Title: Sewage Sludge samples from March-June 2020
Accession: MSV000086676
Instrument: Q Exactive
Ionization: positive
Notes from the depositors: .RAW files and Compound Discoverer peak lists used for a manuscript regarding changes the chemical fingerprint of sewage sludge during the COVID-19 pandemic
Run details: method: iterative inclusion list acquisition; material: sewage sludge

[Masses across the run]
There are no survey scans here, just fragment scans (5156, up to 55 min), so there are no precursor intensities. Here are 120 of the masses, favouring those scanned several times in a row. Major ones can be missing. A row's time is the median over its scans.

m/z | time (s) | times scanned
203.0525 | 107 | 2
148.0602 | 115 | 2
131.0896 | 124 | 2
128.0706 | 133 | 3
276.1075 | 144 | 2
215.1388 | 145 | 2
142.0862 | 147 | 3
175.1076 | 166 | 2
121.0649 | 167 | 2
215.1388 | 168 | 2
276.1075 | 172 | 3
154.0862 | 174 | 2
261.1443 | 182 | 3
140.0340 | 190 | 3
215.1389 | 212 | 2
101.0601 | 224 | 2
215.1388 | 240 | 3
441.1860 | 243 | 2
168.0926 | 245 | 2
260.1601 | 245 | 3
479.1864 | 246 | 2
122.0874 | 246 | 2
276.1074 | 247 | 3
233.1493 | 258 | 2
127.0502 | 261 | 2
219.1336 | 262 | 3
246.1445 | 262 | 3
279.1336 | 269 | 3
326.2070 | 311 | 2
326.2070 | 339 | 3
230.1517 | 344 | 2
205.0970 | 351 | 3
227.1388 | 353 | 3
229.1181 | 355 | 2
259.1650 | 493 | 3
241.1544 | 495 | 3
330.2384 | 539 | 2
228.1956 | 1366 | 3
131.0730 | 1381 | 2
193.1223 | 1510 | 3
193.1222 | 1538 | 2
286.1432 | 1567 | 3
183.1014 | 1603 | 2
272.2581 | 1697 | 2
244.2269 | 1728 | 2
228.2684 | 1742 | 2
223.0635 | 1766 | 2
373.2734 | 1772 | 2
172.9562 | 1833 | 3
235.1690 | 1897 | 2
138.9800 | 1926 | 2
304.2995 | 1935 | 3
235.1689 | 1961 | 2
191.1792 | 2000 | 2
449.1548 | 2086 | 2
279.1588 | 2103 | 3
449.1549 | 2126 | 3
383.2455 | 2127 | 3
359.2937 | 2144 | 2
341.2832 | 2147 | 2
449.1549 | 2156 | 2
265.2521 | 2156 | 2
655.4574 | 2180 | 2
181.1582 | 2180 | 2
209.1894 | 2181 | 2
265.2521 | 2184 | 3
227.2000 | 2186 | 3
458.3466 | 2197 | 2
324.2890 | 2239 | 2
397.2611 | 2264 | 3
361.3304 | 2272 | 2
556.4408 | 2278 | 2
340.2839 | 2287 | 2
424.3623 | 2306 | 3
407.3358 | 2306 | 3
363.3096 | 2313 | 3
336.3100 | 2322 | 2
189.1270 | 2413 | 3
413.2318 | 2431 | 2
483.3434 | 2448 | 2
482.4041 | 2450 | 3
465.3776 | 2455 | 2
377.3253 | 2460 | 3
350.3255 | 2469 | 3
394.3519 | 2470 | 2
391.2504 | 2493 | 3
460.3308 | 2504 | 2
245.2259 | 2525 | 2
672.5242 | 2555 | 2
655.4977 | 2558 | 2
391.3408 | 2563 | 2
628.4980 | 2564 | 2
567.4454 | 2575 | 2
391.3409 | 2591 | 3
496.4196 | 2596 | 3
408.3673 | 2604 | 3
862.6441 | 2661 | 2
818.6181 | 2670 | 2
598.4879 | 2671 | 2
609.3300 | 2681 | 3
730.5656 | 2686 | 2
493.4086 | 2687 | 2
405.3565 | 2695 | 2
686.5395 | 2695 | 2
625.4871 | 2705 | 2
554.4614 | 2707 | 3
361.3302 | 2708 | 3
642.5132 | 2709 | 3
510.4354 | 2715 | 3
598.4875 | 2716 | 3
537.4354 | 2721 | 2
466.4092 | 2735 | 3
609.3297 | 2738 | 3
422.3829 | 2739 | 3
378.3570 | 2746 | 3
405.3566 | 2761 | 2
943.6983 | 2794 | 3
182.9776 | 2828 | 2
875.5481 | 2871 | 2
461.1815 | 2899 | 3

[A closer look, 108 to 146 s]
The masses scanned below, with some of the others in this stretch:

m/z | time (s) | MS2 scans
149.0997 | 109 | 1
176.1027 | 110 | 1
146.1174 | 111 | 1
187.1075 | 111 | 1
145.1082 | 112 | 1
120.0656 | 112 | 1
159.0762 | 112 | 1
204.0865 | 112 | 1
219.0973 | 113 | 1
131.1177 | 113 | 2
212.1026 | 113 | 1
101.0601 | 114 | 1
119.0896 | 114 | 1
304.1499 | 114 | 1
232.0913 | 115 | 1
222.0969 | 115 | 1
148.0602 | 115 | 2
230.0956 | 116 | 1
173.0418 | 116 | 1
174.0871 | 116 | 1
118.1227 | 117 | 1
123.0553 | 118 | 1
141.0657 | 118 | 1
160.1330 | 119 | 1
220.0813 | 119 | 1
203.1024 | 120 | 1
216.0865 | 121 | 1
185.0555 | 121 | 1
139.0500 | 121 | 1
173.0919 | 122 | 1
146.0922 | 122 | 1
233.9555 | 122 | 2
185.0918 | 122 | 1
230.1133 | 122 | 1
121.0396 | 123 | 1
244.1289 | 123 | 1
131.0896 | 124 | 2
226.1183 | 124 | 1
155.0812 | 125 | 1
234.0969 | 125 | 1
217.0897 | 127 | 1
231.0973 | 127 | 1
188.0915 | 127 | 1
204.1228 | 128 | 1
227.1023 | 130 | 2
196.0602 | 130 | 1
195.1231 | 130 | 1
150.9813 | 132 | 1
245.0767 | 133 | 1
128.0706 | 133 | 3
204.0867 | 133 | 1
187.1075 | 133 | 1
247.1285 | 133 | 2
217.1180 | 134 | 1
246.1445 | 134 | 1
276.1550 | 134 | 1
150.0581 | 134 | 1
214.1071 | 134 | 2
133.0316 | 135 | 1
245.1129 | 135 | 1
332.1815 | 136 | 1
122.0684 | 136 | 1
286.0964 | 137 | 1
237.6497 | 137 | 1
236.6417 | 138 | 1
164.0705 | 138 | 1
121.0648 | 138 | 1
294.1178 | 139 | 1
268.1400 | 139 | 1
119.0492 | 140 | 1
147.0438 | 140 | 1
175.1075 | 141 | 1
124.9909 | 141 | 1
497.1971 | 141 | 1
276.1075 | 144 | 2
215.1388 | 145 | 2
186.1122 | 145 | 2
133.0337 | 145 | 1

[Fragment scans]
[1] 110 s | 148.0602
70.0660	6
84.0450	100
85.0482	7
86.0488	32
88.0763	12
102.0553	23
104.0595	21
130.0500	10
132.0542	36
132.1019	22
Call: The ion is C5H10NO4+. Likely class: Carboxylic acids and derivatives. Possibly formed in the source.
Peak formulas, by exact mass:
m/z 70.0660 C4H8N+
m/z 84.0450 C4H6NO+
m/z 102.0553 C4H8NO2+
m/z 130.0500 C5H8NO3+

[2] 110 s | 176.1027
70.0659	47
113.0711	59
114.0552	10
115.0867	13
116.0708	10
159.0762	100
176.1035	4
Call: Citrulline, C6H13N3O3, [M+H]+, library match (level 2). SMILES N=C(O)NCCCC(N)C(=O)O. Class: Organic acids and derivatives > Carboxylic acids and derivatives.
Peak formulas, by exact mass:
m/z 70.0659 C4H8N+
m/z 113.0711 C5H9N2O+
m/z 114.0552 C5H8NO2+
m/z 115.0867 C5H11N2O+
m/z 116.0708 C5H10NO2+ (piece *CCCC(N)C(=O)O)
m/z 159.0762 C6H11N2O3+
m/z 176.1035 C6H14N3O3+ precursor

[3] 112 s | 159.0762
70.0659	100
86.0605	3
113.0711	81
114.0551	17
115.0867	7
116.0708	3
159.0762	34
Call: Appears at about the same time as scan 2, and together they fit one molecule, C6H13N3O3, as [M+H]+ there and [M+H-NH3]+ here. So this ion is probably C6H11N2O3+.
Candidates for C6H10N2O3 [M+H]+, with the chance of each:
NC(CCCN=C=O)C(=O)O (in silico) (0.09)
2-oxo-1,3-diazepane-4-carboxylic acid, O=C1NCCCC(C(=O)O)N1 (0.07)
something else (0.84)
Peak formulas, by exact mass:
m/z 70.0659 C4H8N+
m/z 113.0711 C5H9N2O+
m/z 114.0551 C5H8NO2+
m/z 115.0867 C5H11N2O+
m/z 159.0762 C6H11N2O3+ precursor

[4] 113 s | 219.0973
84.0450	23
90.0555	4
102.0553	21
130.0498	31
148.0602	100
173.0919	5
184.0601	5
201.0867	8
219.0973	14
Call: [M+H]+ of C8H14N2O5; probably Alanine glutamate, CC(N)C(=O)NC(CCC(=O)O)C(=O)O or a near isomer. Likely class: Carboxylic acids and derivatives.
Peak formulas, by exact mass:
m/z 84.0450 C4H6NO+
m/z 90.0555 C3H8NO2+
m/z 102.0553 C4H8NO2+
m/z 130.0498 C5H8NO3+
m/z 148.0602 C5H10NO4+
m/z 173.0919 C7H13N2O3+
m/z 184.0601 C8H10NO4+
m/z 201.0867 C8H13N2O4+
m/z 219.0973 C8H15N2O5+ precursor

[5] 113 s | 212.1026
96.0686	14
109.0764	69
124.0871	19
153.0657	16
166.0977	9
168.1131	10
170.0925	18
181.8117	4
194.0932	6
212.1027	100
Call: [M+H]+ of C9H13N3O3. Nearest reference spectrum N-Acetyl-3-methylhistidine, CC(=O)NC(Cc1cncn1C)C(=O)O; the fit is partial, so an isomer is as likely. Belongs to Organic acids and derivatives / Carboxylic acids and derivatives.
Peak formulas, by exact mass:
m/z 109.0764 C6H9N2+
m/z 124.0871 C6H10N3+
m/z 153.0657 C7H9N2O2+
m/z 166.0977 C8H12N3O+
m/z 168.1131 C8H14N3O+
m/z 170.0925 C7H12N3O2+
m/z 194.0932 C9H12N3O2+
m/z 212.1027 C9H14N3O3+ precursor

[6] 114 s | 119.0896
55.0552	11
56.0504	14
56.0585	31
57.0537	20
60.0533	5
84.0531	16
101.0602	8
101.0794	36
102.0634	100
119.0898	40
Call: Losses from the precursor: NH3 to 102.0634, H2O to 101.0794, H2O + NH3 to 84.0531.

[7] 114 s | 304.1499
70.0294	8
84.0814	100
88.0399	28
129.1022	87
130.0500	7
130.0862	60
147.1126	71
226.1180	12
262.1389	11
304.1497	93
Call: Ion C12H22N3O6+, likely [M+H]+ of C12H21N3O6; structure open.
Peak formulas, by exact mass:
m/z 70.0294 C3H4NO+
m/z 84.0814 C5H10N+
m/z 88.0399 C3H6NO2+
m/z 129.1022 C6H13N2O+
m/z 130.0500 C5H8NO3+
m/z 130.0862 C6H12NO2+
m/z 147.1126 C6H15N2O2+
m/z 304.1497 C12H22N3O6+ precursor

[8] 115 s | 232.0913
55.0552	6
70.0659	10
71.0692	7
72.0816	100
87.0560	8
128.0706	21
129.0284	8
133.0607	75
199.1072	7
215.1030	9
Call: By mass alone: 128.0706 C6H10NO2+, 87.0560 C3H7N2O+.

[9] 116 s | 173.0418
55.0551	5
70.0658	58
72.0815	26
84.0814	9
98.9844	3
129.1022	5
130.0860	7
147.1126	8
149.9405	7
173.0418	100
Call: No annotation.

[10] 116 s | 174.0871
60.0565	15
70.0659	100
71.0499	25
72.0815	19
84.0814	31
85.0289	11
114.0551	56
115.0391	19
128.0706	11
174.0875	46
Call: Best ion formula, uncertain: C6H12N3O3+.
Candidates for C6H11N3O3 [M+H]+, with the chance of each:
2-oxoarginine, N=C(N)NCCCC(=O)C(=O)O (0.39)
something else (0.61)
Peak formulas, by exact mass:
m/z 70.0659 C4H8N+
m/z 71.0499 C4H7O+
m/z 72.0815 C4H10N+
m/z 84.0814 C5H10N+
m/z 85.0289 C4H5O2+
m/z 114.0551 C5H8NO2+
m/z 115.0391 C5H7O3+
m/z 174.0875 C6H12N3O3+ precursor

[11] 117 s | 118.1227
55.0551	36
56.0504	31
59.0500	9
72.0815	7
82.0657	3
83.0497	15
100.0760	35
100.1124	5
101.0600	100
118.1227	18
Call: Ion C6H16NO+, likely [M+H]+ of C6H15NO; structure open. Much of the strong signal is not assigned to this ion.

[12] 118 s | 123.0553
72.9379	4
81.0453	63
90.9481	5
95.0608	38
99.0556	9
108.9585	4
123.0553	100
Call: [M+H-H2O]+ of C6H8N2O2, probably imidazole propionate, O=C(O)CCc1c[nH]cn1. Likely class: Azoles.
Candidates for C6H8N2O2 [M+H-H2O]+, with the chance of each:
imidazole propionate, O=C(O)CCc1c[nH]cn1 (0.80)
something else (0.20)
Peak formulas, by exact mass:
m/z 81.0453 C4H5N2+
m/z 95.0608 C5H7N2+
m/z 123.0553 C6H7N2O+ precursor

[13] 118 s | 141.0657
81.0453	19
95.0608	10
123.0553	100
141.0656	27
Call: Elutes with scan 12, and the two masses fit one molecule, C6H8N2O2, as [M+H-H2O]+ there and [M+H]+ here. [M+H]+ of C6H8N2O2; best candidate, uncertain: imidazole propionate, O=C(O)CCc1c[nH]cn1. Likely class: Azoles.
Candidates for C6H8N2O2 [M+H]+, with the chance of each:
imidazole propionate, O=C(O)CCc1c[nH]cn1 (0.53)
2-(1,2-dihydropyrazin-2-yl)acetic acid, O=C(O)CC1C=NC=CN1 (0.05)
something else (0.42)
Peak formulas, by exact mass:
m/z 81.0453 C4H5N2+
m/z 95.0608 C5H7N2+
m/z 123.0553 C6H7N2O+
m/z 141.0656 C6H9N2O2+ precursor

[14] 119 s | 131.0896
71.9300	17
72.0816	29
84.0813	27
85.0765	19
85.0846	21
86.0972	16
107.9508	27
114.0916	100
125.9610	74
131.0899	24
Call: Best ion formula, uncertain: C6H12NO2+. The selected precursor is its M+1 isotope peak.

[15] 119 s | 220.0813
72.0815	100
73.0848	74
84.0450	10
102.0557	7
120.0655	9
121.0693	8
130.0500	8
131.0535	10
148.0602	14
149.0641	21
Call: Ion C8H14NO6+, likely [M+H]+ of C8H13NO6; structure open. The call may need more than this one scan.
Candidates for C8H13NO6 [M+H]+, with the chance of each:
N-lactoylglutamic acid, CC(O)C(=O)NC(CCC(=O)O)C(=O)O (0.35)
something else (0.65)
Peak formulas, by exact mass:
m/z 72.0815 C4H10N+
m/z 84.0450 C4H6NO+
m/z 102.0557 C4H8NO2+
m/z 120.0655 C4H10NO3+
m/z 130.0500 C5H8NO3+
m/z 148.0602 C5H10NO4+

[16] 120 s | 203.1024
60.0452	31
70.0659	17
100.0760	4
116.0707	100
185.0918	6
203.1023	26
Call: [M+H]+ of C8H14N2O4; probably Ser-Pro, NC(CO)C(=O)N1CCCC1C(=O)O or a near isomer. Likely class: Carboxylic acids and derivatives.
Peak formulas, by exact mass:
m/z 60.0452 C2H6NO+
m/z 70.0659 C4H8N+
m/z 100.0760 C5H10NO+
m/z 116.0707 C5H10NO2+
m/z 185.0918 C8H13N2O3+
m/z 203.1023 C8H15N2O4+ precursor

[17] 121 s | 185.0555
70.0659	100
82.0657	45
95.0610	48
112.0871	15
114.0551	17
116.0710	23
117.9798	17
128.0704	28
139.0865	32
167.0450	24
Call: Ion C7H9N2O4+, likely [M+H]+ of C7H8N2O4; structure open.
Peak formulas, by exact mass:
m/z 70.0659 C4H8N+
m/z 82.0657 C5H8N+
m/z 95.0610 C5H7N2+
m/z 114.0551 C5H8NO2+
m/z 167.0450 C7H7N2O3+

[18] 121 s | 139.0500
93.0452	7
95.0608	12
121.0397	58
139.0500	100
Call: [M+H]+ of C6H6N2O2, probably Urocanic acid, O=C(O)C=Cc1cnc[nH]1. Likely class: Azoles.
Candidates for C6H6N2O2 [M+H]+, with the chance of each:
Urocanic acid, O=C(O)C=Cc1cnc[nH]1 (0.81)
something else (0.19)
Peak formulas, by exact mass:
m/z 93.0452 C5H5N2+
m/z 95.0608 C5H7N2+
m/z 121.0397 C6H5N2O+
m/z 139.0500 C6H7N2O2+ precursor

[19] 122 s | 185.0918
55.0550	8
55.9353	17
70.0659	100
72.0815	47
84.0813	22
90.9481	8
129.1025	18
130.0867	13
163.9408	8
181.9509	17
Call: Ion C8H13N2O3+, likely [M+H]+ of C8H12N2O3; structure open.
Peak formulas, by exact mass:
m/z 55.0550 C4H7+
m/z 70.0659 C4H8N+
m/z 72.0815 C4H10N+
m/z 84.0813 C5H10N+
m/z 129.1025 C6H13N2O+
m/z 130.0867 C6H12NO2+

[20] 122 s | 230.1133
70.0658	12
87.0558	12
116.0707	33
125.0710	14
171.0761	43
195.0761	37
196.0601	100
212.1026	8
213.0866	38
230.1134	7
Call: The ion is C9H16N3O4+. Likely class: Carboxylic acids and derivatives.
Peak formulas, by exact mass:
m/z 70.0658 C4H8N+
m/z 87.0558 C3H7N2O+
m/z 116.0707 C5H10NO2+
m/z 125.0710 C6H9N2O+
m/z 171.0761 C7H11N2O3+
m/z 195.0761 C9H11N2O3+
m/z 212.1026 C9H14N3O3+
m/z 213.0866 C9H13N2O4+
m/z 230.1134 C9H16N3O4+ precursor

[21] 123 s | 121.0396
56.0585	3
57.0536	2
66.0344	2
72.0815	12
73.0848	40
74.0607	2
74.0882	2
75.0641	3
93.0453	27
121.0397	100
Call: The ion is C6H5N2O+.

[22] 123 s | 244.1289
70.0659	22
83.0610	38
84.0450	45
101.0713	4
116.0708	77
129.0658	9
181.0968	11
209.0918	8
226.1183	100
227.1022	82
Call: [M+H]+ of C10H17N3O4; a weak lead is glutaminylproline, NC(=O)CCC(N)C(=O)N1CCCC1C(=O)O or something close to it. Likely class: Carboxylic acids and derivatives.
Peak formulas, by exact mass:
m/z 70.0659 C4H8N+
m/z 83.0610 C4H7N2+
m/z 84.0450 C4H6NO+
m/z 116.0708 C5H10NO2+
m/z 129.0658 C5H9N2O2+
m/z 181.0968 C9H13N2O2+
m/z 209.0918 C10H13N2O3+
m/z 226.1183 C10H16N3O3+

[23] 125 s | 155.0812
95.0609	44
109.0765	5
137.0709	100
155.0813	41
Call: Ion C7H11N2O2+, likely [M+H]+ of C7H10N2O2; structure open.
Peak formulas, by exact mass:
m/z 95.0609 C5H7N2+
m/z 109.0765 C6H9N2+
m/z 137.0709 C7H9N2O+
m/z 155.0813 C7H11N2O2+ precursor

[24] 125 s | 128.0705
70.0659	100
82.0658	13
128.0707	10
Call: The ion is C6H10NO2+.
Peak formulas, by exact mass:
m/z 70.0659 C4H8N+
m/z 82.0658 C5H8N+
m/z 128.0707 C6H10NO2+ precursor

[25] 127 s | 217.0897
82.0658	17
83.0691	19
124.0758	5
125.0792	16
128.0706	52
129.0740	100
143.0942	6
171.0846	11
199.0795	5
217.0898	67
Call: The ion is C9H14NO5+. The selected precursor is its M+1 isotope peak.

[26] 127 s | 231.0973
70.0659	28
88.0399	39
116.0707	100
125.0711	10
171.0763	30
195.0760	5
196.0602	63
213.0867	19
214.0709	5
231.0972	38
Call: [M+H]+ of C9H14N2O5; probably Aspartyl-proline, NC(CC(=O)O)C(=O)N1CCCC1C(=O)O or a near isomer. Likely class: Carboxylic acids and derivatives.
Peak formulas, by exact mass:
m/z 70.0659 C4H8N+
m/z 88.0399 C3H6NO2+
m/z 116.0707 C5H10NO2+
m/z 125.0711 C6H9N2O+
m/z 171.0763 C7H11N2O3+
m/z 195.0760 C9H11N2O3+
m/z 196.0602 C9H10NO4+
m/z 213.0867 C9H13N2O4+
m/z 214.0709 C9H12NO5+
m/z 231.0972 C9H15N2O5+ precursor

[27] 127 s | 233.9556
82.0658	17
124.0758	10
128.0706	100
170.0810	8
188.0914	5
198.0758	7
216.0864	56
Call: Best ion formula, uncertain: C3H8NO5S3+. A better scan would help confirm this. Much of the strong signal is not assigned to this ion.

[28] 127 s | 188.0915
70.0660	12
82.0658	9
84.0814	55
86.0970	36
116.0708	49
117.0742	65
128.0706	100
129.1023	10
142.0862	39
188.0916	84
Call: The ion is C8H14NO4+.
Peak formulas, by exact mass:
m/z 70.0660 C4H8N+
m/z 82.0658 C5H8N+
m/z 84.0814 C5H10N+
m/z 86.0970 C5H12N+
m/z 116.0708 C5H10NO2+
m/z 128.0706 C6H10NO2+
m/z 142.0862 C7H12NO2+
m/z 188.0916 C8H14NO4+ precursor

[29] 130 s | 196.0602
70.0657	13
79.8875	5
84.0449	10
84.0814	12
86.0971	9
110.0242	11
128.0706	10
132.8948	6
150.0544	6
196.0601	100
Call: The ion is C9H10NO4+. Possibly formed in the source.

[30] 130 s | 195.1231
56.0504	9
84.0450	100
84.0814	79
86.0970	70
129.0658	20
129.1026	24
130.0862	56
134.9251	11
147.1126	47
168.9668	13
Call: By mass alone: 130.0862 C6H12NO2+, 129.1026 C6H13N2O+, 86.0970 C5H12N+, 84.0814 C5H10N+, 84.0450 C4H6NO+.

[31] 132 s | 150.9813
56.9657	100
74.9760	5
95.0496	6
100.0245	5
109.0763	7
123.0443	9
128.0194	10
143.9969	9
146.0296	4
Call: Not annotated.

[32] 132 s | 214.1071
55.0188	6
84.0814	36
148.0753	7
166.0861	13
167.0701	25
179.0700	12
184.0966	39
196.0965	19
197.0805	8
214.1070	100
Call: Ion C10H16NO4+, likely [M+H]+ of C10H15NO4; structure open.
Peak formulas, by exact mass:
m/z 55.0188 C3H3O+
m/z 84.0814 C5H10N+
m/z 148.0753 C9H10NO+
m/z 166.0861 C9H12NO2+
m/z 167.0701 C9H11O3+
m/z 179.0700 C10H11O3+
m/z 184.0966 C9H14NO3+
m/z 196.0965 C10H14NO3+
m/z 197.0805 C10H13O4+
m/z 214.1070 C10H16NO4+ precursor

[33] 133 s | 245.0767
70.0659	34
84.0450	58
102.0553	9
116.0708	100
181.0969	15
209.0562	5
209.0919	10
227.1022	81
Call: Ion C9H13N2O6+, likely [M+H]+ of C9H12N2O6; structure open.
Candidates, with the chance of each:
NC(CCC(=O)O)C(=O)NC(CC(=O)O)C(=O)O as [M+H-H2O]+ (0.18)
PyroGlu-Asp, O=C(O)CC(NC(=O)C1CCC(=O)N1)C(=O)O as [M+H]+ (0.13)
something else (0.69)
Peak formulas, by exact mass:
m/z 70.0659 C4H8N+
m/z 84.0450 C4H6NO+
m/z 102.0553 C4H8NO2+
m/z 116.0708 C5H10NO2+
m/z 209.0562 C9H9N2O4+

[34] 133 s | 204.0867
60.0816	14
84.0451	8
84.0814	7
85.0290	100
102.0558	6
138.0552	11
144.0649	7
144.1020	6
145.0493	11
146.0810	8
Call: Best ion formula, uncertain: C8H14NO5+. A better scan would help confirm this.
Candidates for C8H15NO6 [M+H-H2O]+, with the chance of each:
N-acetylglucosamine, CC(=O)NC1C(O)OC(CO)C(O)C1O (0.21)
something else (0.79)
Peak formulas, by exact mass:
m/z 60.0816 C3H10N+
m/z 84.0451 C4H6NO+
m/z 84.0814 C5H10N+
m/z 85.0290 C4H5O2+
m/z 102.0558 C4H8NO2+
m/z 138.0552 C7H8NO2+
m/z 145.0493 C6H9O4+
m/z 146.0810 C6H12NO3+

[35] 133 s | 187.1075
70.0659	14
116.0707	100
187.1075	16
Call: [M+H]+ of C8H14N2O3; probably Alanyl-proline, CC(N)C(=O)N1CCCC1C(=O)O or a near isomer. Likely class: Carboxylic acids and derivatives.
Peak formulas, by exact mass:
m/z 70.0659 C4H8N+
m/z 116.0707 C5H10NO2+
m/z 187.1075 C8H15N2O3+ precursor

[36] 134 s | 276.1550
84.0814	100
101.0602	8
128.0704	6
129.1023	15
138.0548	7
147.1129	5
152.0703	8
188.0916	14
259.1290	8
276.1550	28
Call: Ion C11H22N3O5+, likely [M+H]+ of C11H21N3O5; structure open. Likely class: Carboxylic acids and derivatives.
Candidates for C11H21N3O5 [M+H]+, with the chance of each:
lysylglutamic acid, NCCCCC(N)C(=O)NC(CCC(=O)O)C(=O)O (0.53)
gamma-Glutamyllysine, NCCCCC(NC(=O)CCC(N)C(=O)O)C(=O)O (0.03)
something else (0.44)
Peak formulas, by exact mass:
m/z 84.0814 C5H10N+
m/z 101.0602 C5H9O2+
m/z 128.0704 C6H10NO2+
m/z 129.1023 C6H13N2O+
m/z 138.0548 C7H8NO2+
m/z 147.1129 C6H15N2O2+
m/z 152.0703 C8H10NO2+
m/z 188.0916 C8H14NO4+
m/z 259.1290 C11H19N2O5+
m/z 276.1550 C11H22N3O5+ precursor

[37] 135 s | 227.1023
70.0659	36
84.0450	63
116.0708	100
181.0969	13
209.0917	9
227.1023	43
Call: Neutral formula C10H14N2O4 ([M+H]+); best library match PyroGlu-Pro, SMILES O=C1CCC(C(=O)N2CCCC2C(=O)O)N1. Belongs to Carboxylic acids and derivatives.
Peak formulas, by exact mass:
m/z 70.0659 C4H8N+ pyrrolinium (proline/pyrrolidine immonium)
m/z 84.0450 C4H6NO+ (piece *C1CCC(=O)N1)
m/z 116.0708 C5H10NO2+
m/z 181.0969 C9H13N2O2+
m/z 209.0917 C10H13N2O3+
m/z 227.1023 C10H15N2O4+ precursor

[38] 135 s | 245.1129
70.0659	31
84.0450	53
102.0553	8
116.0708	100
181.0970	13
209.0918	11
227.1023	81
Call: [M+H]+ of C10H16N2O5; a weak lead is Glu-Pro, NC(CCC(=O)O)C(=O)N1CCCC1C(=O)O or something close to it. Likely class: Carboxylic acids and derivatives.
Peak formulas, by exact mass:
m/z 70.0659 C4H8N+
m/z 84.0450 C4H6NO+
m/z 102.0553 C4H8NO2+
m/z 116.0708 C5H10NO2+
m/z 181.0970 C9H13N2O2+
m/z 209.0918 C10H13N2O3+
m/z 227.1023 C10H15N2O4+

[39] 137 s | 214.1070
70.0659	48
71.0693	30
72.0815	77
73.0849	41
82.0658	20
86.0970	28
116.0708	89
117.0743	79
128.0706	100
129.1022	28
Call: The ion is C10H16NO4+.
Peak formulas, by exact mass:
m/z 70.0659 C4H8N+
m/z 72.0815 C4H10N+
m/z 82.0658 C5H8N+
m/z 86.0970 C5H12N+
m/z 116.0708 C5H10NO2+
m/z 128.0706 C6H10NO2+

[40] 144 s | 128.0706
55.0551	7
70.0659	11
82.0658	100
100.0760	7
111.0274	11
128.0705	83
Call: The ion is C6H10NO2+.
Candidates, with the chance of each:
O=C(O)C1=NCCCC1 as [M+H]+ (0.31)
Isoguvacine, O=C(O)C1=CCNCC1 as [M+H]+ (0.07)
O=C(O)C1CCC(O)CN1 as [M+H-H2O]+ (0.04)
4-Methylene-proline, C=C1CNC(C(=O)O)C1 as [M+H]+ (0.04)
something else (0.54)
Peak formulas, by exact mass:
m/z 55.0551 C4H7+
m/z 70.0659 C4H8N+
m/z 82.0658 C5H8N+
m/z 100.0760 C5H10NO+
m/z 128.0705 C6H10NO2+ precursor

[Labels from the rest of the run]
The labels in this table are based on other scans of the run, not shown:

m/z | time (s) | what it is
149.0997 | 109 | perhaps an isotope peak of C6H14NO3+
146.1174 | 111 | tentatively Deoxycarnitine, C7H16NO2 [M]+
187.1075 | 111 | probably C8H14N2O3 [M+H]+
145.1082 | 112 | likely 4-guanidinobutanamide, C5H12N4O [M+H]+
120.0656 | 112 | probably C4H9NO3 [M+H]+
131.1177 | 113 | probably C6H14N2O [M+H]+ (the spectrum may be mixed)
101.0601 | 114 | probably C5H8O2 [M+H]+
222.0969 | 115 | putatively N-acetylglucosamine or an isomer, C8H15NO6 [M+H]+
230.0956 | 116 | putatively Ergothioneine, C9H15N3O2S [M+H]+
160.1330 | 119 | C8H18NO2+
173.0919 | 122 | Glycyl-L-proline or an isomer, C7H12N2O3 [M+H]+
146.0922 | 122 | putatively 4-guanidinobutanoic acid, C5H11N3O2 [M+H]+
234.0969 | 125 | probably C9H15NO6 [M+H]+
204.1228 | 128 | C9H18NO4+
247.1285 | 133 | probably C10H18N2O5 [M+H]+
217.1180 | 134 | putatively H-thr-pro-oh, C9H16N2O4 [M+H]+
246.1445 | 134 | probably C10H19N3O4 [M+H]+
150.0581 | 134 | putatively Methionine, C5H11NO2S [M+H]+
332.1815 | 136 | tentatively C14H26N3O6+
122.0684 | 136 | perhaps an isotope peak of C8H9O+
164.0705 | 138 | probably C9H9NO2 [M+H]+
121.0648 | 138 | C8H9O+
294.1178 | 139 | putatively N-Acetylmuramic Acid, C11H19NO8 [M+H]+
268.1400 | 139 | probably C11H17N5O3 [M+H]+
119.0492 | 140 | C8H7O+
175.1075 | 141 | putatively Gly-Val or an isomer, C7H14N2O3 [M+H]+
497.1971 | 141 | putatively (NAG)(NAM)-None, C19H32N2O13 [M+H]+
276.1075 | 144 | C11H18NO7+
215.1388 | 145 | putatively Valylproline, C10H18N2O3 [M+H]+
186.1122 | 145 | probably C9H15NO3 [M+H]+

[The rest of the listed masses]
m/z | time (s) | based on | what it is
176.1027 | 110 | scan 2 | putatively Citrulline, C6H13N3O3 [M+H]+
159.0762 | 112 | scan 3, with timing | probably [M+H-NH3]+ of the molecule that gives 176.1027 (putatively Citrulline)
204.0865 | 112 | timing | probably [M+H-H2O]+ of the molecule that gives 222.0969 (putatively N-acetylglucosamine or an isomer)
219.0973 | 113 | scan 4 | likely Alanine glutamate or an isomer, C8H14N2O5 [M+H]+
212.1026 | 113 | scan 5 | tentatively N-Acetyl-3-methylhistidine or an isomer, C9H13N3O3 [M+H]+
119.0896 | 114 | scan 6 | no label
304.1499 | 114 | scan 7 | probably C12H21N3O6 [M+H]+
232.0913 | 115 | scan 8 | no label
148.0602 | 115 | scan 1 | C5H10NO4+
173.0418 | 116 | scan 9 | no label
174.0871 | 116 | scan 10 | tentatively C6H12N3O3+
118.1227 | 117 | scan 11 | probably C6H15NO [M+H]+ (the spectrum may be mixed)
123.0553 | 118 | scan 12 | likely imidazole propionate, C6H8N2O2 [M+H-H2O]+
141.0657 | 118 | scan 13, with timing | probably [M+H]+ of the molecule that gives 123.0553 (likely imidazole propionate)
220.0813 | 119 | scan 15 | probably C8H13NO6 [M+H]+
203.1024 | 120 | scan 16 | likely Ser-Pro or an isomer, C8H14N2O4 [M+H]+
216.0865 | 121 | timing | probably [M+H-H2O]+ of the molecule that gives 234.0969 (C9H15NO6)
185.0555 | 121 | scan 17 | probably C7H8N2O4 [M+H]+
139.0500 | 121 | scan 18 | likely Urocanic acid, C6H6N2O2 [M+H]+
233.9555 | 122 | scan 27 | tentatively C3H8NO5S3+ (the spectrum may be mixed)
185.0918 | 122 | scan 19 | probably C8H12N2O3 [M+H]+
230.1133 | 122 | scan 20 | C9H16N3O4+
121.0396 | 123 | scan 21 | probably C6H5N2O+
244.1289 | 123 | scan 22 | tentatively glutaminylproline or an isomer, C10H17N3O4 [M+H]+
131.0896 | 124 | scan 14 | perhaps an isotope peak of C6H12NO2+
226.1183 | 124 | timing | probably [M+H-H2O]+ of the molecule that gives 244.1289 (tentatively glutaminylproline or an isomer)
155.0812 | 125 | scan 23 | probably C7H10N2O2 [M+H]+
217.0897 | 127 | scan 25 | perhaps an isotope peak of C9H14NO5+
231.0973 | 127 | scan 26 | likely Aspartyl-proline or an isomer, C9H14N2O5 [M+H]+
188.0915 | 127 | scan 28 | C8H14NO4+
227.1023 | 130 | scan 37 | putatively PyroGlu-Pro, C10H14N2O4 [M+H]+
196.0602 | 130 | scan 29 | probably C9H10NO4+
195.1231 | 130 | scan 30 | no label
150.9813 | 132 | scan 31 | no label
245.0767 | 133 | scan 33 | probably C9H12N2O6 [M+H]+
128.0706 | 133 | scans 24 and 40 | C6H10NO2+
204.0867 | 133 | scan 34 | tentatively C8H14NO5+
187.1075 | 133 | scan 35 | likely Alanyl-proline or an isomer, C8H14N2O3 [M+H]+
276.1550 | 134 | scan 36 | probably C11H21N3O5 [M+H]+
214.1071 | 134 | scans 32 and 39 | probably C10H15NO4 [M+H]+
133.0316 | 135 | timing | probably [M+H-NH3]+ of the molecule that gives 150.0581 (putatively Methionine)
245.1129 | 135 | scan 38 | tentatively Glu-Pro or an isomer, C10H16N2O5 [M+H]+
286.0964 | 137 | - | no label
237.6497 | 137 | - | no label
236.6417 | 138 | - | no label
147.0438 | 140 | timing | probably [M+H-NH3]+ of the molecule that gives 164.0705 (C9H9NO2)
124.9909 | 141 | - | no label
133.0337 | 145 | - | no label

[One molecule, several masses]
- At 110 s, 2 masses probably come from one molecule, putatively Citrulline (C6H13N3O3): 176.1027 [M+H]+ and 159.0762 [M+H-NH3]+.
- At 115 s, 2 masses probably come from one molecule, putatively N-acetylglucosamine or an isomer (C8H15NO6): 222.0969 [M+H]+ and 204.0865 [M+H-H2O]+.
- At 118 s, 2 masses probably come from one molecule, likely imidazole propionate (C6H8N2O2): 123.0553 [M+H-H2O]+ and 141.0657 [M+H]+.
- At 123 s, 2 masses probably come from one molecule, tentatively glutaminylproline or an isomer (C10H17N3O4): 244.1289 [M+H]+ and 226.1183 [M+H-H2O]+.
- At 125 s, 2 masses probably come from one molecule, C9H15NO6: 234.0969 [M+H]+ and 216.0865 [M+H-H2O]+.
- At 134 s, 2 masses probably come from one molecule, putatively Methionine (C5H11NO2S): 150.0581 [M+H]+ and 133.0316 [M+H-NH3]+.
- At 138 s, 2 masses probably come from one molecule, C9H9NO2: 164.0705 [M+H]+ and 147.0438 [M+H-NH3]+.